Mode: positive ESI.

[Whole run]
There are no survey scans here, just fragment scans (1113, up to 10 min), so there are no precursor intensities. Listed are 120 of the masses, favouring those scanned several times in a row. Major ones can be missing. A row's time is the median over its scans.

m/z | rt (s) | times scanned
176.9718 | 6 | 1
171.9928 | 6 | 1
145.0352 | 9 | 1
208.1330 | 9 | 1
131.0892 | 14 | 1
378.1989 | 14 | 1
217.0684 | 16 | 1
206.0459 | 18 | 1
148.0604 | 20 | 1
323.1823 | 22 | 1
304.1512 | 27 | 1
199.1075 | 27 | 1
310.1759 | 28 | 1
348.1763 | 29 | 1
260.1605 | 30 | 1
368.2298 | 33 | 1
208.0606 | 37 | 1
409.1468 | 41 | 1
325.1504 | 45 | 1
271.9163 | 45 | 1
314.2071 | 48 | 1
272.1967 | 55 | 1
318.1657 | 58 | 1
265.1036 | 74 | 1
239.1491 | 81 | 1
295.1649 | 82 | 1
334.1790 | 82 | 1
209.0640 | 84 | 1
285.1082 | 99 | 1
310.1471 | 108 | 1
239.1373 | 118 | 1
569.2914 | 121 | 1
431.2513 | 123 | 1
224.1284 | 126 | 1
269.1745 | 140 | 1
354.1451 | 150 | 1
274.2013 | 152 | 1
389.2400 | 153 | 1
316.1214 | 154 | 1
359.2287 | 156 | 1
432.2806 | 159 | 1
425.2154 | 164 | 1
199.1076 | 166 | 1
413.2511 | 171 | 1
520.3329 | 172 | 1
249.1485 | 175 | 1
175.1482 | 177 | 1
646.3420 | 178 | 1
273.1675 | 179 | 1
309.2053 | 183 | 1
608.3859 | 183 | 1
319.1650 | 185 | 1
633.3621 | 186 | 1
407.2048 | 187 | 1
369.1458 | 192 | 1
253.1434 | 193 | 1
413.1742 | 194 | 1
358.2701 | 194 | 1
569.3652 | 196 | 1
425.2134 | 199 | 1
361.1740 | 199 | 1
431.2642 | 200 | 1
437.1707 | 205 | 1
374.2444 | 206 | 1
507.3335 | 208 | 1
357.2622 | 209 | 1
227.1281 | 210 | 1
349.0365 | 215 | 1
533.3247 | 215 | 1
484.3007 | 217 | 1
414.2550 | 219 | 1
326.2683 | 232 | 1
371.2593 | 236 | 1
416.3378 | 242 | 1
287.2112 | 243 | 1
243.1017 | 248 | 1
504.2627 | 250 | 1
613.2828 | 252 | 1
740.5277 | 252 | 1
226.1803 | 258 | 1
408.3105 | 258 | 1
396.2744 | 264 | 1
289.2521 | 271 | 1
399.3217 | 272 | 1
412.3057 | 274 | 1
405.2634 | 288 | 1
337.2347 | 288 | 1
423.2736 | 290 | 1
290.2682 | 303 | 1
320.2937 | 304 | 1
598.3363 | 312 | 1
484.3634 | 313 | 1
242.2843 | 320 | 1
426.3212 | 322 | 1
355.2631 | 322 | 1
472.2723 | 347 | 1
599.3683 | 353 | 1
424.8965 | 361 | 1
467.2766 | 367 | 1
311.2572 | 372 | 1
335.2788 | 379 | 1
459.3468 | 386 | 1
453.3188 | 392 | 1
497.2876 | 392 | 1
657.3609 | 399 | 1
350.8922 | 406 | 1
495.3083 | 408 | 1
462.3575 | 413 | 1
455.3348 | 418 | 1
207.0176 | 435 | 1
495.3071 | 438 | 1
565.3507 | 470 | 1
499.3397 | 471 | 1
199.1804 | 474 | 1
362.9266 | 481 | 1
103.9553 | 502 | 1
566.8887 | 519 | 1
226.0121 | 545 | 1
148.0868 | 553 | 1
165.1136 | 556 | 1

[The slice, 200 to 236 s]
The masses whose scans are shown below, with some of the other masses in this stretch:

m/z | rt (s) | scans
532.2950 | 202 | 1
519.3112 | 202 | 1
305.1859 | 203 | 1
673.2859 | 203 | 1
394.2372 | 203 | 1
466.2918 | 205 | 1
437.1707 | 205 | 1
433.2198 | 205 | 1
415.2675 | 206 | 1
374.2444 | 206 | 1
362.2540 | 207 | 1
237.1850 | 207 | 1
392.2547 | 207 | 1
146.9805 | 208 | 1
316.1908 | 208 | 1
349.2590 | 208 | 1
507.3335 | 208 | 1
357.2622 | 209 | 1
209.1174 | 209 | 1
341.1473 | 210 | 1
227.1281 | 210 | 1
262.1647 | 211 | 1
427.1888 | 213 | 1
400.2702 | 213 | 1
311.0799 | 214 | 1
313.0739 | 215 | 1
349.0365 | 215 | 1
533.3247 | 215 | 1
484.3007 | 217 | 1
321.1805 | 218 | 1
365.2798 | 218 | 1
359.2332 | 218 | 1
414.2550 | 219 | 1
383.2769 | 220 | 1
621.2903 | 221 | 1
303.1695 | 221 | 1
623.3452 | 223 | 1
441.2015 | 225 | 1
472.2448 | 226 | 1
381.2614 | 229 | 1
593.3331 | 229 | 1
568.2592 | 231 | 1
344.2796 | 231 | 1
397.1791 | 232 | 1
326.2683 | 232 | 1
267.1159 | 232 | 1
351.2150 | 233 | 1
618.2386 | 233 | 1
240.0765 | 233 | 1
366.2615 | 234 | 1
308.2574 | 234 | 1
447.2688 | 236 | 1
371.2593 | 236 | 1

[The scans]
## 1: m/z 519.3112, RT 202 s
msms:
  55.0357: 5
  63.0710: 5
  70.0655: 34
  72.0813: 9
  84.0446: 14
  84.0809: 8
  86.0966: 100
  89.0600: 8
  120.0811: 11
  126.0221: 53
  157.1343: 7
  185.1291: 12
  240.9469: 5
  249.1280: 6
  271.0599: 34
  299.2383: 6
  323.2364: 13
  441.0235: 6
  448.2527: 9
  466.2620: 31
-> C25H47N2O7S+; most likely C25H43NO7S as [M+NH4]+. No structure assigned. A better scan would help confirm this. Confidence 0.88.
Fragment ions:
  466.2620: C25H40NO5S+
  448.2527: C25H38NO4S+
  185.1291: C9H17N2O2+
  157.1343: C8H17N2O+
  126.0221: C2H8NO3S+
  120.0811: C8H10N+
  86.0966: C5H12N+
  84.0809: C5H10N+
  84.0446: C4H6NO+
  72.0813: C4H10N+
  70.0655: C4H8N+
Structure candidates for C25H43NO7S [M+NH4]+, most likely first:
  CC(CC(=O)NCCS(=O)(=O)O)C1CCC2C3C(O)CC4CC(O)CCC4(C)C3CC(O)C12C (13%)
  CC(CC(=O)NCCS(=O)(=O)O)C1CCC2C3C(O)C(O)C4CC(O)CCC4(C)C3CCC12C (in silico) (10%)
  CC12CCC(O)CC1CC(O)C1C2CC(O)C2(C)C(CCCC(=O)NCCS(=O)(=O)O)CCC12 (3%)
  other (74%)

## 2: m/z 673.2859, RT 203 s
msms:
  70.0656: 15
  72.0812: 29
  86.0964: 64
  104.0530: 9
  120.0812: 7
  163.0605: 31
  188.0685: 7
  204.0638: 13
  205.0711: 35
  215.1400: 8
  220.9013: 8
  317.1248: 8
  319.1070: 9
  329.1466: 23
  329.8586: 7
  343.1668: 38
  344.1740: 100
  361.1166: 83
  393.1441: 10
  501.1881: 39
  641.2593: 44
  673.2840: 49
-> Ion formula probably C34H42N4NaO9+. A better scan would help confirm this. Confidence 0.72.
Fragment ions:
  673.2840: C34H42N4NaO9+ (precursor)
  641.2593: C33H38N4NaO8+
  361.1166: C19H18N2NaO4+
  344.1740: C20H23N3NaO+
  205.0711: C8H13O6+
  204.0638: C9H11NNaO3+
  188.0685: C9H11NNaO2+
  163.0605: C6H11O5+
  120.0812: C8H10N+
  86.0964: C5H12N+
  72.0812: C4H10N+
  70.0656: C4H8N+

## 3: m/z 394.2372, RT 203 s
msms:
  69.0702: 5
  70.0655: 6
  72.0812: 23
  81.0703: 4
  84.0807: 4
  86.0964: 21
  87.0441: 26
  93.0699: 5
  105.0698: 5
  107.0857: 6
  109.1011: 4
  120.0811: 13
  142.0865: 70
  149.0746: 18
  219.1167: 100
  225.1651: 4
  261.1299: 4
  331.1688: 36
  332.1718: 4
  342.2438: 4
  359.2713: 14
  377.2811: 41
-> Small ions: 142.0865 C7H12NO2+, 120.0811 C8H10N+, 107.0857 C8H11+, 93.0699 C7H9+, 87.0441 C4H7O2+, 86.0964 C5H12N+, 72.0812 C4H10N+, 70.0655 C4H8N+. No confident formula. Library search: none.

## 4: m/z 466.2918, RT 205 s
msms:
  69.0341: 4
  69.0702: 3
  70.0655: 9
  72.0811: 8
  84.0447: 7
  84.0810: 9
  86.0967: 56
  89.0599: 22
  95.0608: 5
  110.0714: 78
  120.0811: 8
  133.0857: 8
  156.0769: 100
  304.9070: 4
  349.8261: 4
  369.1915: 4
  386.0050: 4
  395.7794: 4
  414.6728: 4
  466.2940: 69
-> Ion formula probably C24H40N3O6+. Confidence 0.53.
Fragment ions:
  466.2940: C24H40N3O6+ (precursor)
  156.0769: C6H10N3O2+
  120.0811: C8H10N+
  110.0714: C5H8N3+
  95.0608: C5H7N2+
  86.0967: C5H12N+
  84.0810: C5H10N+
  84.0447: C4H6NO+
  72.0811: C4H10N+
  70.0655: C4H8N+

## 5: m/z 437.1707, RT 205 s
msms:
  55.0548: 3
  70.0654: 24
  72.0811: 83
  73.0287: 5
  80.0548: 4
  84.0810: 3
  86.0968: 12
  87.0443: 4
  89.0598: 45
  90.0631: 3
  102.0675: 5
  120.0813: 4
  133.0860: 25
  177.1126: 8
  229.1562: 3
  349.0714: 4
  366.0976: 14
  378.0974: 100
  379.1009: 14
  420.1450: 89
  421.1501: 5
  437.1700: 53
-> Ion formula probably C24H25N2O6+. Confidence 0.82.
Fragment ions:
  437.1700: C24H25N2O6+ (precursor)
  420.1450: C24H22NO6+
  378.0974: C21H16NO6+
  366.0976: C20H16NO6+
  349.0714: C20H13O6+
  120.0813: C8H10N+
  86.0968: C5H12N+
  73.0287: C3H5O2+
  72.0811: C4H10N+
  70.0654: C4H8N+

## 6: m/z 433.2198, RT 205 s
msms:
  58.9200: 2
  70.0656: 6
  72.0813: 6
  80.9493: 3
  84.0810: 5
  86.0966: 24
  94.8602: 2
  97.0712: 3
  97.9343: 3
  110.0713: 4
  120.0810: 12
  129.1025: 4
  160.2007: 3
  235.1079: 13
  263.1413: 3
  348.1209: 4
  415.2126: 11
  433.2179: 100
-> Small ions: 129.1025 C6H13N2O+, 120.0810 C8H10N+, 110.0713 C5H8N3+, 86.0966 C5H12N+, 84.0810 C5H10N+, 72.0813 C4H10N+, 70.0656 C4H8N+. Ranked ion formulas (unconfirmed): C20H29N6O5+ 0.08. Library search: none.

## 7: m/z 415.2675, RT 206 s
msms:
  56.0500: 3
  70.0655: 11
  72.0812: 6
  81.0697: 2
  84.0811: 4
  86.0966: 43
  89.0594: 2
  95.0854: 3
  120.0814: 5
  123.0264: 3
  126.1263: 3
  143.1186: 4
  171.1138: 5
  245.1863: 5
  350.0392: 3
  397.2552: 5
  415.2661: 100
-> Small ions: 143.1186 C7H15N2O+, 120.0814 C8H10N+, 95.0854 C7H11+, 89.0594 C4H9O2+, 86.0966 C5H12N+, 84.0811 C5H10N+, 81.0697 C6H9+, 72.0812 C4H10N+, 70.0655 C4H8N+, 56.0500 C3H6N+. Ranked ion formulas (unconfirmed): C18H35N6O5+ 0.29. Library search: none.

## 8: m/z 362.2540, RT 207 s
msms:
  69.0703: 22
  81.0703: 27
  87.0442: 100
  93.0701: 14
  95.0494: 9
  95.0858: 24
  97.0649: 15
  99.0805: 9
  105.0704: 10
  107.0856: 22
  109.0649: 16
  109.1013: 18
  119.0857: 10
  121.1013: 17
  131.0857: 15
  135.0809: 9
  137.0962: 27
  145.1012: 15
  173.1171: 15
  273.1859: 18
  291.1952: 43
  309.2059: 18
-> C18H36NO6+; most likely C18H32O6 as [M+NH4]+. No structure assigned. Confidence 0.93.
Fragment ions:
  309.2059: C18H29O4+
  291.1952: C18H27O3+
  273.1859: C18H25O2+
  173.1171: C9H17O3+
  145.1012: C11H13+
  137.0962: C9H13O+
  135.0809: C9H11O+
  131.0857: C10H11+
  121.1013: C9H13+
  119.0857: C9H11+
  109.1013: C8H13+
  109.0649: C7H9O+
  107.0856: C8H11+
  105.0704: C8H9+
  99.0805: C6H11O+
  97.0649: C6H9O+
  95.0858: C7H11+
  95.0494: C6H7O+
  93.0701: C7H9+
  87.0442: C4H7O2+
  81.0703: C6H9+
  69.0703: C5H9+
Structure candidates for C18H32O6 [M+NH4]+, most likely first:
  delta14-10-PhytoF, CCC(O)C=CC1OC(C(O)CCCCCCCC(=O)O)CC1O (13%)
  delta14-9-PhytoF, CCC(O)C=CC(O)C1CC(O)C(CCCCCCCC(=O)O)O1 (9%)
  delta10-13-PhytoF, CCC1OC(C(O)C=CC(O)CCCCCCCC(=O)O)CC1O (4%)
  FA 18:2+4O, CCC(O)C1CC(O)C(C=CC(O)CCCCCCCC(=O)O)O1 (4%)
  other (70%)

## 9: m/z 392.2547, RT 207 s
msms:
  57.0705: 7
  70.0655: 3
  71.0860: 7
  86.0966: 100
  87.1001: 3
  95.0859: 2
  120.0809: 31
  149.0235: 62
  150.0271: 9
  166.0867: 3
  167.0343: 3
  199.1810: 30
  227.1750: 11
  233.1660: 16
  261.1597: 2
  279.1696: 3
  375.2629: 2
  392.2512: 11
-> Tentatively Leu-Leu-Phe, CC(C)CC(N)C(=O)NC(CC(C)C)C(=O)NC(Cc1ccccc1)C(=O)O or a related isomer (C21H33N3O4, [M+H]+). Confidence 0.52.
Fragment ions:
  392.2512: C21H34N3O4+ (precursor)
  233.1660: C14H21N2O+
  227.1750: C12H23N2O2+
  199.1810: C11H23N2O+
  149.0235: C8H5O3+
  120.0809: C8H10N+
  86.0966: C5H12N+
  71.0860: C5H11+
  57.0705: C4H9+
Structure candidates for C21H33N3O4 [M+H]+, most likely first:
  Leu-Leu-Phe, CC(C)CC(N)C(=O)NC(CC(C)C)C(=O)NC(Cc1ccccc1)C(=O)O (23%)
  Leu-Ile-Phe, CCC(C)C(NC(=O)C(N)CC(C)C)C(=O)NC(Cc1ccccc1)C(=O)O (10%)
  Ile-Leu-Phe, CCC(C)C(N)C(=O)NC(CC(C)C)C(=O)NC(Cc1ccccc1)C(=O)O (6%)
  Ile-Ile-Phe, CCC(C)C(N)C(=O)NC(C(=O)NC(Cc1ccccc1)C(=O)O)C(C)CC (6%)
  other (55%)

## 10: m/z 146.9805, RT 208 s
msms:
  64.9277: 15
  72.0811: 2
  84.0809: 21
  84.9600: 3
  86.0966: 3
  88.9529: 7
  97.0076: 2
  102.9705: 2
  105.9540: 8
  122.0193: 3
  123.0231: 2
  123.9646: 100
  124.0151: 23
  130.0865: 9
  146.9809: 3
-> No confident formula. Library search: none.

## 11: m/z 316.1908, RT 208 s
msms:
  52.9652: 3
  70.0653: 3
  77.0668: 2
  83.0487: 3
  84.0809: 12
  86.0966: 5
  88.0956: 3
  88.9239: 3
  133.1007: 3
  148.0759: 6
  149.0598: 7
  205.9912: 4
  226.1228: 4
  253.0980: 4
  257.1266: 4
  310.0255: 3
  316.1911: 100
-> Ion formula probably C19H26NO3+. Confidence 0.74.
Fragment ions:
  316.1911: C19H26NO3+ (precursor)
  226.1228: C15H16NO+
  149.0598: C9H9O2+
  148.0759: C9H10NO+
  133.1007: C10H13+
  86.0966: C5H12N+
  84.0809: C5H10N+
  83.0487: C5H7O+
  70.0653: C4H8N+

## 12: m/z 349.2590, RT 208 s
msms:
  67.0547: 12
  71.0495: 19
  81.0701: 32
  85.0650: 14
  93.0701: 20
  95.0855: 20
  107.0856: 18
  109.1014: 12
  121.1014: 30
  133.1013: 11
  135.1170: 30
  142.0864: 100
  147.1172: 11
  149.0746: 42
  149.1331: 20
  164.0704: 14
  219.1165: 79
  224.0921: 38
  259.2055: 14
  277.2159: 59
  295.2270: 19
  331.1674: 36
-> C18H37O6+; most likely C18H36O6 as [M+H]+. No structure assigned. Confidence 0.73.
Fragment ions:
  295.2270: C18H31O3+
  277.2159: C18H29O2+
  259.2055: C18H27O+
  149.1331: C11H17+
  147.1172: C11H15+
  135.1170: C10H15+
  133.1013: C10H13+
  121.1014: C9H13+
  109.1014: C8H13+
  107.0856: C8H11+
  95.0855: C7H11+
  93.0701: C7H9+
  85.0650: C5H9O+
  81.0701: C6H9+
  71.0495: C4H7O+
  67.0547: C5H7+

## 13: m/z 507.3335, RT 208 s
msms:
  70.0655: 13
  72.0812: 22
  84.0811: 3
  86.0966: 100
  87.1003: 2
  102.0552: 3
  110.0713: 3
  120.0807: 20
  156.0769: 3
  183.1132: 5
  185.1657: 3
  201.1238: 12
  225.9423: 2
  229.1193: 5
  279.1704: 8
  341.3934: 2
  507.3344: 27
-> Small ions: 120.0807 C8H10N+, 86.0966 C5H12N+, 72.0812 C4H10N+, 70.0655 C4H8N+. Ranked ion formulas (unconfirmed): C30H43N4O3+ 0.11. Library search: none.

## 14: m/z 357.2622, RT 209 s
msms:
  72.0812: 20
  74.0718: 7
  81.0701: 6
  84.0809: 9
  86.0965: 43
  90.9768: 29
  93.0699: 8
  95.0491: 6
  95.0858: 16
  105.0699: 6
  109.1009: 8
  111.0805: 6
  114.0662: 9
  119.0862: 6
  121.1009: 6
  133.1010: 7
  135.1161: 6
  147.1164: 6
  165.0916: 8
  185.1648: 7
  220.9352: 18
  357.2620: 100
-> Small ions: 147.1164 C11H15+, 133.1010 C10H13+, 121.1009 C9H13+, 119.0862 C9H11+, 114.0662 C4H8N3O+, 111.0805 C7H11O+, 109.1009 C8H13+, 105.0699 C8H9+, 95.0858 C7H11+, 95.0491 C6H7O+, 93.0699 C7H9+, 86.0965 C5H12N+, 84.0809 C5H10N+, 81.0701 C6H9+, 74.0718 C2H8N3+, 72.0812 C4H10N+. No confident formula. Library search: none.

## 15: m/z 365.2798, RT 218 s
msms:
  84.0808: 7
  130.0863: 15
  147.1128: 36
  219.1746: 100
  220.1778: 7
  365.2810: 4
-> C21H37N2O3+; most likely C21H36N2O3 as [M+H]+. No structure assigned. Confidence 0.99.
Fragment ions:
  365.2810: C21H37N2O3+ (precursor)
  219.1746: C15H23O+
  147.1128: C6H15N2O2+
  130.0863: C6H12NO2+
  84.0808: C5H10N+
Structure candidates for C21H36N2O3 [M+H]+, most likely first:
  CC(C)(C)c1cc(CNCCCCC(N)C(=O)O)cc(C(C)(C)C)c1O (in silico) (20%)
  other (80%)

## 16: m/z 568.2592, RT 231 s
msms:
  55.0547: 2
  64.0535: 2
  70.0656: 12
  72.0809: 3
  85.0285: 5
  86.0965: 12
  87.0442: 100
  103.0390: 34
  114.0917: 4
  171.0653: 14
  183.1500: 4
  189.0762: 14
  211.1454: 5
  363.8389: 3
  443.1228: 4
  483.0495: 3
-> C24H42NO14+; most likely C24H38O14 as [M+NH4]+. No structure assigned. Confidence 0.95.
Fragment ions:
  189.0762: C8H13O5+
  171.0653: C8H11O4+
  103.0390: C4H7O3+
  87.0442: C4H7O2+
  85.0285: C4H5O2+

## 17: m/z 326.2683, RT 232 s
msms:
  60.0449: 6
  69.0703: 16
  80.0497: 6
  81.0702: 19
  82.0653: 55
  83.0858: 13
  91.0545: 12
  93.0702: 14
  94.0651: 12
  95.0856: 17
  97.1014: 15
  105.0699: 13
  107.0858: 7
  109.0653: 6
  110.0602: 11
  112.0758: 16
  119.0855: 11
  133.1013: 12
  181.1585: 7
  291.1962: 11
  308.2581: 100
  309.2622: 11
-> Tentatively the lipid SPB 19:3;O3 (C19H35NO3, [M+H]+). Confidence 0.74.
Fragment ions:
  308.2581: C19H34NO2+
  181.1585: C12H21O+
  133.1013: C10H13+
  119.0855: C9H11+
  112.0758: C6H10NO+
  110.0602: C6H8NO+
  109.0653: C7H9O+
  107.0858: C8H11+
  105.0699: C8H9+
  97.1014: C7H13+
  95.0856: C7H11+
  94.0651: C6H8N+
  93.0702: C7H9+
  91.0545: C7H7+
  83.0858: C6H11+
  82.0653: C5H8N+
  81.0702: C6H9+
  80.0497: C5H6N+
  69.0703: C5H9+
  60.0449: C2H6NO+

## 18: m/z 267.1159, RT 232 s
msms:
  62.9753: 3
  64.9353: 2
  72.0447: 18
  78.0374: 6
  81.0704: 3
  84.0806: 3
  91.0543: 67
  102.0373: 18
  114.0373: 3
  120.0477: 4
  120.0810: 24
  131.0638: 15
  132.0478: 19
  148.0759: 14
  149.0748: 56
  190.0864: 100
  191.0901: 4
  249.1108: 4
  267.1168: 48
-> Tentatively 3-[(2-phenylacetyl)amino]-N-(2-sulfanylethyl)propanamide, O=C(CCNC(=O)Cc1ccccc1)NCCS (C13H18N2O2S, [M+H]+). Confidence 0.65.
Fragment ions:
  267.1168: C13H19N2O2S+ (precursor)
  190.0864: C11H12NO2+
  149.0748: C5H13N2OS+
  148.0759: C9H10NO+
  132.0478: C5H10NOS+
  131.0638: C5H11N2S+
  120.0810: C8H10N+
  120.0477: C4H10NOS+
  102.0373: C4H8NS+
  91.0543: C7H7+
  78.0374: C2H8NS+
  72.0447: C3H6NO+
Structure candidates for C13H18N2O2S [M+H]+, most likely first:
  3-[(2-phenylacetyl)amino]-N-(2-sulfanylethyl)propanamide, O=C(CCNC(=O)Cc1ccccc1)NCCS (65%)
  other (35%)

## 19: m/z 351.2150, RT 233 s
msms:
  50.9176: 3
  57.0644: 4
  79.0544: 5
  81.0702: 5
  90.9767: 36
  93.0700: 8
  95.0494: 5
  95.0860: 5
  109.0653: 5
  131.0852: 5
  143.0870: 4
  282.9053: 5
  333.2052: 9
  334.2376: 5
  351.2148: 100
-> Ion formula probably C20H31O5+. A better scan would help confirm this.

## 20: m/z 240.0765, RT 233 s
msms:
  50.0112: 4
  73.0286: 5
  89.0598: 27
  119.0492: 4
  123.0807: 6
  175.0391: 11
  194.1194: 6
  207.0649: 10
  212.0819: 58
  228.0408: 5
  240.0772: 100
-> Ion formula probably C13H10N3O2+. A better scan would help confirm this.

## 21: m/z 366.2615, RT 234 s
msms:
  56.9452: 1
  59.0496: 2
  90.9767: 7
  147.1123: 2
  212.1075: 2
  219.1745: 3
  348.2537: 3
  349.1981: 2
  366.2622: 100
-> Ion formula probably C19H37NNaO4+. A better scan would help confirm this.

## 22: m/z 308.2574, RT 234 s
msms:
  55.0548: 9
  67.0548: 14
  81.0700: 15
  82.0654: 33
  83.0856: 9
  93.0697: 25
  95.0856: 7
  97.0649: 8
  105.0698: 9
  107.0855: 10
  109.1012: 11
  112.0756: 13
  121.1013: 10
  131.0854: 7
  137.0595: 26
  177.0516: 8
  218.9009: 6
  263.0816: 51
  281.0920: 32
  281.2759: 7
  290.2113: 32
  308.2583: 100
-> Elutes with scan 17, and the two masses fit one molecule, C19H35NO3, as [M+H]+ there and [M+H-H2O]+ here. So this ion is probably C19H34NO2+.
Fragment ions:
  308.2583: C19H34NO2+ (precursor)
  137.0595: C8H9O2+
  131.0854: C10H11+
  121.1013: C9H13+
  112.0756: C6H10NO+
  109.1012: C8H13+
  107.0855: C8H11+
  105.0698: C8H9+
  97.0649: C6H9O+
  95.0856: C7H11+
  93.0697: C7H9+
  83.0856: C6H11+
  82.0654: C5H8N+
  81.0700: C6H9+
  67.0548: C5H7+
  55.0548: C4H7+

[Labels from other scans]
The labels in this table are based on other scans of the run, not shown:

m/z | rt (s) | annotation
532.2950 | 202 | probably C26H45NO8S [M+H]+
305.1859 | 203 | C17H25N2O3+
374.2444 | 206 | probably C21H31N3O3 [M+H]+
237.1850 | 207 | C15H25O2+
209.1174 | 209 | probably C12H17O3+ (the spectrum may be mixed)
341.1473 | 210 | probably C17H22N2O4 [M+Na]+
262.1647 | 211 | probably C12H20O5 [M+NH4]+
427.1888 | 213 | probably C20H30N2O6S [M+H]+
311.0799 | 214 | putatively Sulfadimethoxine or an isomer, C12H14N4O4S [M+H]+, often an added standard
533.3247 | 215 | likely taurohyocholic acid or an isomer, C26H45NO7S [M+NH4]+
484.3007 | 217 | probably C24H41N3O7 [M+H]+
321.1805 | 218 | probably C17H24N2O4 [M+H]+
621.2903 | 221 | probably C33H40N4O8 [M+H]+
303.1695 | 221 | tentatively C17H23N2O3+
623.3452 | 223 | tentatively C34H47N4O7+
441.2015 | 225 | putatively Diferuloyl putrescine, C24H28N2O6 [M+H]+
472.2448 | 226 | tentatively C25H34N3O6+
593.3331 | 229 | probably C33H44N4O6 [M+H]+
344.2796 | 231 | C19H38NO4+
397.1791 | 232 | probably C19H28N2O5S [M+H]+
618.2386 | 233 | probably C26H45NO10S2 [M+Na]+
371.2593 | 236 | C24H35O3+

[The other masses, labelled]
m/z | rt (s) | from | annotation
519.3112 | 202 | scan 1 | probably C25H43NO7S [M+NH4]+
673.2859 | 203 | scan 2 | tentatively C34H42N4NaO9+
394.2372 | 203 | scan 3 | unlabelled
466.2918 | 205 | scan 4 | tentatively C24H40N3O6+
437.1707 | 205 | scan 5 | tentatively C24H25N2O6+
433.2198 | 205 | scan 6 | unlabelled
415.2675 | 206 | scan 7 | unlabelled
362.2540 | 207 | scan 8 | probably C18H32O6 [M+NH4]+
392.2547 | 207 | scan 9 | tentatively Leu-Leu-Phe or an isomer, C21H33N3O4 [M+H]+
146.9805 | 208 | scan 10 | unlabelled
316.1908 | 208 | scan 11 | tentatively C19H26NO3+
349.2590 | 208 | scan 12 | probably C18H36O6 [M+H]+
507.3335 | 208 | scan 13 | unlabelled
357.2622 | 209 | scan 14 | unlabelled
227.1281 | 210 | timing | probably [M+H-H2O]+ of the molecule that gives 262.1647 (C12H20O5)
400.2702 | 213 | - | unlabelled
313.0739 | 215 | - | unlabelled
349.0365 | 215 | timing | probably [M+K]+ of the molecule that gives 311.0799 (putatively Sulfadimethoxine or an isomer), often an added standard
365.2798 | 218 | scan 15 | probably C21H36N2O3 [M+H]+
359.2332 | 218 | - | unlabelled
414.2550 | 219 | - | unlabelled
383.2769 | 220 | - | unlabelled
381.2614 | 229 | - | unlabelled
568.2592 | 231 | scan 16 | probably C24H38O14 [M+NH4]+
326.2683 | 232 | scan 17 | tentatively SPB 19:3;O3, C19H35NO3 [M+H]+
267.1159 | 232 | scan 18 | tentatively 3-[(2-phenylacetyl)amino]-N-(2-sulfanylethyl)propanamide, C13H18N2O2S [M+H]+
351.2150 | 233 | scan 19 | tentatively C20H31O5+
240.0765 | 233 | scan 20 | tentatively C13H10N3O2+
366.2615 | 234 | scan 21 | tentatively C19H37NNaO4+
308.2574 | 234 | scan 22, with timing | probably [M+H-H2O]+ of the molecule that gives 326.2683 (tentatively SPB 19:3;O3)
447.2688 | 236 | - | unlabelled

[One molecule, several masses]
- At 211 s, 2 masses probably come from one molecule, C12H20O5: 262.1647 [M+NH4]+ and 227.1281 [M+H-H2O]+.
- At 214 s, 2 masses probably come from one molecule, putatively Sulfadimethoxine or an isomer (C12H14N4O4S), often an added standard: 311.0799 [M+H]+ and 349.0365 [M+K]+.
- At 232 s, 2 masses probably come from one molecule, tentatively SPB 19:3;O3 (C19H35NO3): 326.2683 [M+H]+ and 308.2574 [M+H-H2O]+.